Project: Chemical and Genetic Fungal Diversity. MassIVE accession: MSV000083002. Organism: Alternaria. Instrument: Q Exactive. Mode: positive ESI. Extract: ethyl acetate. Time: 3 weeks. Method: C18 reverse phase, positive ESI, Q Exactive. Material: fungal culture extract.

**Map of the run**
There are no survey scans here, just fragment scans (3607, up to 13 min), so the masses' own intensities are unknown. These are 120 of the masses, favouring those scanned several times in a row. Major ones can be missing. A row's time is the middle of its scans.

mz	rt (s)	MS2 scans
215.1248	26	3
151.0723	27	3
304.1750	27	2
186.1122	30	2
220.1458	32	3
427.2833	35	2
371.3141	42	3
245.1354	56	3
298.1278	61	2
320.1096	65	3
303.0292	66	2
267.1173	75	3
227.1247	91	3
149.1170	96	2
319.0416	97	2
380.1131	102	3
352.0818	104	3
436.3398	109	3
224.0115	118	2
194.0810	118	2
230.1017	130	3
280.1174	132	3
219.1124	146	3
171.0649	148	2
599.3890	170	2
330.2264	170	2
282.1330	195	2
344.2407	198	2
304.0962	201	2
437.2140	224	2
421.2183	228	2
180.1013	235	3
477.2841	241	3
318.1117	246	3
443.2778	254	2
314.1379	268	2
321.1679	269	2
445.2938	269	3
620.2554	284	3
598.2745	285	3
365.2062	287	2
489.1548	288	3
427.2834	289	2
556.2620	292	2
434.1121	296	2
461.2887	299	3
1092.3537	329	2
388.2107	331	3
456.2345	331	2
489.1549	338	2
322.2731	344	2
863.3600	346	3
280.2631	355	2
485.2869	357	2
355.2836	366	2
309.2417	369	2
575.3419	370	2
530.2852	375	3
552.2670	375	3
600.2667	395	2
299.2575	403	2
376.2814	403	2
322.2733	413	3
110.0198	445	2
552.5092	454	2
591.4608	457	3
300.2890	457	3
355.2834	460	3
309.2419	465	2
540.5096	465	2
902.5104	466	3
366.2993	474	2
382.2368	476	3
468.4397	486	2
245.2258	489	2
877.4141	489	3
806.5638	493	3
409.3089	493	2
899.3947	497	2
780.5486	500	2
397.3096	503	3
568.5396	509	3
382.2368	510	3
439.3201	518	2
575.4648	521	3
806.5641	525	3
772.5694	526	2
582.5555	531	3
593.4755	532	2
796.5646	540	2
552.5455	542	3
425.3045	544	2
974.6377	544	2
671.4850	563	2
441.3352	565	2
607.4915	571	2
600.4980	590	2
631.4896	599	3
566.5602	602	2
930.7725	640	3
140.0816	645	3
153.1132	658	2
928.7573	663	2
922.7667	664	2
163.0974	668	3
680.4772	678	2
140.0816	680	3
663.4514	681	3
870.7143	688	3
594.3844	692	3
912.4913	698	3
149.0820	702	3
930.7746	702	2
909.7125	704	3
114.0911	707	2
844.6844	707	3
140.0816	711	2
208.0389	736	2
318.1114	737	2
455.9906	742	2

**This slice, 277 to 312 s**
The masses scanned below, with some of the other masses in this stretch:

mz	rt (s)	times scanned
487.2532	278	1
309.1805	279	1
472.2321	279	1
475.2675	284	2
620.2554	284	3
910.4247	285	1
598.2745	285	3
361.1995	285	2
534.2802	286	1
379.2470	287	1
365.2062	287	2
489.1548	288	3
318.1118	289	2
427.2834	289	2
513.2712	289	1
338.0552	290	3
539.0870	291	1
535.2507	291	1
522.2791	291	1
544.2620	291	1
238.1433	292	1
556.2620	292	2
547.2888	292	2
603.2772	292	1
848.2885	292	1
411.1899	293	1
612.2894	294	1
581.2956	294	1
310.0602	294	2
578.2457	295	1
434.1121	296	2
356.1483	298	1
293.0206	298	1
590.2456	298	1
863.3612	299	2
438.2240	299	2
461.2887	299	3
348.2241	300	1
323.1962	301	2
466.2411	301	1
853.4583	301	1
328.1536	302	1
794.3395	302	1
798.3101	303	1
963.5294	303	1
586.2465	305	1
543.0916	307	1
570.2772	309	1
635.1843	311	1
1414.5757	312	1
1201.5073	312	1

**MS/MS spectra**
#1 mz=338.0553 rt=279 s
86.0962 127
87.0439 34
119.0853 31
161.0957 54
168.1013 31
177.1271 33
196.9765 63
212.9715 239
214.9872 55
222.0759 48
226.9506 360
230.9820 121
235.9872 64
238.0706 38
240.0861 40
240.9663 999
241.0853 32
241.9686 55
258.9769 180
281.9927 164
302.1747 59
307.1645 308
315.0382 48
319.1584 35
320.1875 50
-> Likely inorganic or metal-containing ion. A better scan would help confirm this.

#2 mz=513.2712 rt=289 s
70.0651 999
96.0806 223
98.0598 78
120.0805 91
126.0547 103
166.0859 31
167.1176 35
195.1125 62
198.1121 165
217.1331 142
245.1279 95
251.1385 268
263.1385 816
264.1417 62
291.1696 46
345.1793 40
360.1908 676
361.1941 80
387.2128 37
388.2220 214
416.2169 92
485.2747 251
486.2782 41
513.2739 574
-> Fragments with one fitting formula: 126.0547 C6H8NO2+, 120.0805 C8H10N+, 98.0598 C5H8NO+, 96.0806 C6H10N+, 70.0651 C4H8N+.

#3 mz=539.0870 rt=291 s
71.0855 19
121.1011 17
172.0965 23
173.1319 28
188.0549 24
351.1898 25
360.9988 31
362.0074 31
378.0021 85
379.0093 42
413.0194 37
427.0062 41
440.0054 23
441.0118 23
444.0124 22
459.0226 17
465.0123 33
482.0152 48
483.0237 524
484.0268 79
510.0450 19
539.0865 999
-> Mass differences fit C4H8 to 483.0237. Fragments with one fitting formula: 173.1319 C13H17+.

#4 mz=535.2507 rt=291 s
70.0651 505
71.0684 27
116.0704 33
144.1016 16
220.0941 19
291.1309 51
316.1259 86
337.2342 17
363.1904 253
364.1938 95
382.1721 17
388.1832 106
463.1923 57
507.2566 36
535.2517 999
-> Fragments with one fitting formula: 116.0704 C5H10NO2+, 70.0651 C4H8N+.

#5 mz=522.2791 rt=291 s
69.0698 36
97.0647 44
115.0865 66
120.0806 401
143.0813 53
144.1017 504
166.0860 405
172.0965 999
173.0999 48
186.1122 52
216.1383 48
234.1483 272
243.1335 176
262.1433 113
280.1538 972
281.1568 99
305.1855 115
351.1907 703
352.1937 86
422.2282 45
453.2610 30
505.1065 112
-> Fragments with one fitting formula: 172.0965 C8H14NO3+, 166.0860 C9H12NO2+, 144.1017 C7H14NO2+, 143.0813 C6H11N2O2+, 120.0806 C8H10N+, 115.0865 C5H11N2O+. Tentative formulas, best first: C26H40N3O8+, score 0.11.

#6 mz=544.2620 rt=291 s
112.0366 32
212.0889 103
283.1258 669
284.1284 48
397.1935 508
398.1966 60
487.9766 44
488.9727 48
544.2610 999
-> Best ion formula, uncertain: C26H39N3NaO8+.
Peaks: 544.2610: C26H39N3NaO8+ precursor; 397.1935: C17H30N2NaO7+; 283.1258: C11H20N2NaO5+; 212.0889: C8H15NNaO4+; 112.0366: C3H7NNaO2+
Structure candidates for C26H39N3O8 [M+Na]+, most likely first: CCCCCC(=O)NC(Cc1ccc(O)cc1)C(=O)NC(CCC(=O)O)C(=O)NC(CC(C)C)C(=O)O, p=0.13; something else, p=0.87

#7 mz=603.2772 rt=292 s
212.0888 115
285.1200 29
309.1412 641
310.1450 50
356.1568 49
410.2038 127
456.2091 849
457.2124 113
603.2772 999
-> Likely formula C31H40N4O7 ([M+Na]+, ion C31H40N4NaO7+). Class: Carboxylic acids and derivatives. This ion alone may not settle the call.
Peaks: 603.2772: C31H40N4NaO7+ precursor; 456.2091: C22H31N3NaO6+; 410.2038: C21H29N3NaO4+; 356.1568: C17H23N3NaO4+; 309.1412: C13H22N2NaO5+; 212.0888: C8H15NNaO4+

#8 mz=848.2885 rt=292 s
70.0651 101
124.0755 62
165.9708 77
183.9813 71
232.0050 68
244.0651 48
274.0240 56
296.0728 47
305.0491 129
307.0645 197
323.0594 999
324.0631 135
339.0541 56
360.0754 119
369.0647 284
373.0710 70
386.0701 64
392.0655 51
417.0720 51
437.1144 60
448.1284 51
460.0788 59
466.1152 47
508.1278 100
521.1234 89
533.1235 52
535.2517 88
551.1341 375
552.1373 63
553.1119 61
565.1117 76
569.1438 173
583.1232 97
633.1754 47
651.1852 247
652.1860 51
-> Fragments with one fitting formula: 124.0755 C7H10NO+, 70.0651 C4H8N+.

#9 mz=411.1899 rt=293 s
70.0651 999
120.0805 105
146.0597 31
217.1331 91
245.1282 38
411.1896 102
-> Tentative formulas, best first: C23H27N2O5+, score 0.54. If right, neutral C23H26N2O5, [M+H]+. Assuming C23H27N2O5+: peaks explained: 217.1331 C13H17N2O+, 120.0805 C8H10N+, 70.0651 C4H8N+.

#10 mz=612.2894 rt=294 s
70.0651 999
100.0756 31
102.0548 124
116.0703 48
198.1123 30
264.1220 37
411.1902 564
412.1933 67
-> Fragments with one fitting formula: 102.0548 C4H8NO2+, 70.0651 C4H8N+.

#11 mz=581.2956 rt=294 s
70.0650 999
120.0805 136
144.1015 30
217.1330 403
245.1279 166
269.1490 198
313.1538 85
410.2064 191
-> Appears at about the same time as scan 7, and the two masses fit one molecule, C31H40N4O7, as [M+Na]+ there and [M+H]+ here. The ion is then C31H41N4O7+.
Peaks: 410.2064: C23H28N3O4+; 313.1538: C18H21N2O3+; 269.1490: C13H21N2O4+; 245.1279: C14H17N2O2+; 217.1330: C13H17N2O+; 120.0805: C8H10N+; 70.0650: C4H8N+

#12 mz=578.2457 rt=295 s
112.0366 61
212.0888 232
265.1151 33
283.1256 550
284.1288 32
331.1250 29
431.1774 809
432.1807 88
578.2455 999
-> Tentative formulas, best first: C29H37N3NaO8+, score 0.41.

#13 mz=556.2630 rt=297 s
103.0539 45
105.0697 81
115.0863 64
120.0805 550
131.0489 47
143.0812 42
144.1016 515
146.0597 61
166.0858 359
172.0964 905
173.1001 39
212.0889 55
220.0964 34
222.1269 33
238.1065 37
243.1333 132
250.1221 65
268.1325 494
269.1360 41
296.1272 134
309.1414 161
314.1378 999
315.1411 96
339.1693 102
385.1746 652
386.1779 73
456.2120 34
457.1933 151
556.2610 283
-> Fragments with one fitting formula: 172.0964 C8H14NO3+, 144.1016 C7H14NO2+, 120.0805 C8H10N+, 115.0863 C5H11N2O+, 105.0697 C8H9+.

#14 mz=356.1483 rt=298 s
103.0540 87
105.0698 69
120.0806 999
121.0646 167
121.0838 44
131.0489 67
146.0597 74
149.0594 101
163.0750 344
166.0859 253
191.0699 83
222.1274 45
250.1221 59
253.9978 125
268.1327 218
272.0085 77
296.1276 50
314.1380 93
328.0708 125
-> Composition C20H22NO5+; not identified further. Class: Carboxylic acids and derivatives.
Peaks: 314.1380: C18H20NO4+; 296.1276: C18H18NO3+; 268.1327: C17H18NO2+; 250.1221: C17H16NO+; 222.1274: C16H16N+; 191.0699: C11H11O3+; 166.0859: C9H12NO2+; 163.0750: C10H11O2+; 149.0594: C9H9O2+; 146.0597: C9H8NO+; 131.0489: C9H7O+; 121.0646: C8H9O+; 120.0806: C8H10N+; 105.0698: C8H9+; 103.0540: C8H7+

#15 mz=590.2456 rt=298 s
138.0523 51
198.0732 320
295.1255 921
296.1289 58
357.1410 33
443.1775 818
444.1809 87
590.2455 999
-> Tentative formulas, best first: C30H37N3NaO8+, score 0.26.

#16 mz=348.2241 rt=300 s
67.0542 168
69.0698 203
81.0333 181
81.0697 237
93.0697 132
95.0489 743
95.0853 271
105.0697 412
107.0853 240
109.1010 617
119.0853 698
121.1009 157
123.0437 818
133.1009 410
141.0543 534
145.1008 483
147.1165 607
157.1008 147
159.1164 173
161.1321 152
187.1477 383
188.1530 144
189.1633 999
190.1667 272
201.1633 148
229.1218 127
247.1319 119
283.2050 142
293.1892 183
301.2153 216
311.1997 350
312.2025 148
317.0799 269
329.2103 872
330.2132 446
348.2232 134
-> Composition C21H31O4+; not identified further. The selected precursor is its M+1 isotope peak.

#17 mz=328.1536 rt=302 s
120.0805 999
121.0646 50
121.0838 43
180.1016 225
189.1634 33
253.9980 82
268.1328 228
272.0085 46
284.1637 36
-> Likely formula C19H21NO4 ([M+H]+, ion C19H22NO4+).
Peaks: 268.1328: C17H18NO2+; 180.1016: C10H14NO2+; 121.0646: C8H9O+; 120.0805: C8H10N+

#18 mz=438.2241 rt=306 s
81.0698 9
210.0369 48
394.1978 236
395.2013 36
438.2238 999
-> Likely formula C24H33NO5 ([M+Na]+, ion C24H33NNaO5+).
Peaks: 438.2238: C24H33NNaO5+ precursor; 394.1978: C22H29NNaO4+; 210.0369: C7H9NNaO5+

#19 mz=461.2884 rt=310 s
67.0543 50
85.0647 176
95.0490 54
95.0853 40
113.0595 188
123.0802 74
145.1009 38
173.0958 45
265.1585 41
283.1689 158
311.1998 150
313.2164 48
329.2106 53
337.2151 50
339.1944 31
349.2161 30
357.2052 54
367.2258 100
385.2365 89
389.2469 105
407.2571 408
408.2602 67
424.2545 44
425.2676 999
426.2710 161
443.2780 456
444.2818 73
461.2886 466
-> Composition C27H41O6+; not identified further. Class: Steroids and steroid derivatives.
Peaks: 461.2886: C27H41O6+ precursor; 443.2780: C27H39O5+; 425.2676: C27H37O4+; 407.2571: C27H35O3+; 389.2469: C27H33O2+; 385.2365: C24H33O4+; 367.2258: C24H31O3+; 357.2052: C22H29O4+; 329.2106: C21H29O3+; 313.2164: C21H29O2+; 311.1998: C21H27O2+; 283.1689: C19H23O2+; 173.0958: C12H13O+; 123.0802: C8H11O+; 113.0595: C6H9O2+; 95.0490: C6H7O+; 85.0647: C5H9O+; 67.0543: C5H7+

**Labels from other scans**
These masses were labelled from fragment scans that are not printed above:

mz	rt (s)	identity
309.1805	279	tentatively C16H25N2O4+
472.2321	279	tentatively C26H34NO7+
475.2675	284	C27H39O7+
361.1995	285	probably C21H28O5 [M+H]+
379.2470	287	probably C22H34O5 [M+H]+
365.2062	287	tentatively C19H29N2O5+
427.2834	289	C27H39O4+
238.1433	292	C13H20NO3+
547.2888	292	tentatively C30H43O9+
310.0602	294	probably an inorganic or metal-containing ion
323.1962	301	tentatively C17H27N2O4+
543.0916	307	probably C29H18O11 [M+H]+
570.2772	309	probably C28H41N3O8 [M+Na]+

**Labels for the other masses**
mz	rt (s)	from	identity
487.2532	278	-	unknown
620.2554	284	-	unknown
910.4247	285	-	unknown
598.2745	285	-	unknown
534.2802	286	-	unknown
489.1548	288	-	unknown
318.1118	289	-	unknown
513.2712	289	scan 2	unknown
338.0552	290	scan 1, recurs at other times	probably an inorganic or metal-containing ion (perhaps background, or a peak's tail)
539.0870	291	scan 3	unknown
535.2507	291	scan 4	unknown
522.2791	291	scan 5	unknown
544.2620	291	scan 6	tentatively C26H39N3NaO8+
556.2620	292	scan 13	unknown
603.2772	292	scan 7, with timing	probably [M+Na]+ of the molecule that gives 581.2956 (C31H40N4O7)
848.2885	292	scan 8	unknown
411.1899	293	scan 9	unknown
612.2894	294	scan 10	unknown
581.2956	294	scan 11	probably C31H40N4O7 [M+H]+
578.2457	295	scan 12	unknown
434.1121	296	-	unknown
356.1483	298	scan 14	C20H22NO5+
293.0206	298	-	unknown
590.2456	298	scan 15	unknown
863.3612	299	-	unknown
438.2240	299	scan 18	probably C24H33NO5 [M+Na]+
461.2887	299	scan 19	C27H41O6+
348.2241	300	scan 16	perhaps an isotope peak of C21H31O4+
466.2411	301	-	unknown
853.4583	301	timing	probably [2M+Na]+ of the molecule that gives 438.2240 (C24H33NO5)
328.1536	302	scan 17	probably C19H21NO4 [M+H]+
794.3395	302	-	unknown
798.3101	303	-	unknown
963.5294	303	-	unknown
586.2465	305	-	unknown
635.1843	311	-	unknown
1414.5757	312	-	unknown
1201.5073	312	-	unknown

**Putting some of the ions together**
- At 294 s, 2 masses probably come from one molecule, C31H40N4O7: 581.2956 [M+H]+ and 603.2772 [M+Na]+.
- At 299 s, 2 masses probably come from one molecule, C24H33NO5: 438.2240 [M+Na]+ and 853.4583 [2M+Na]+.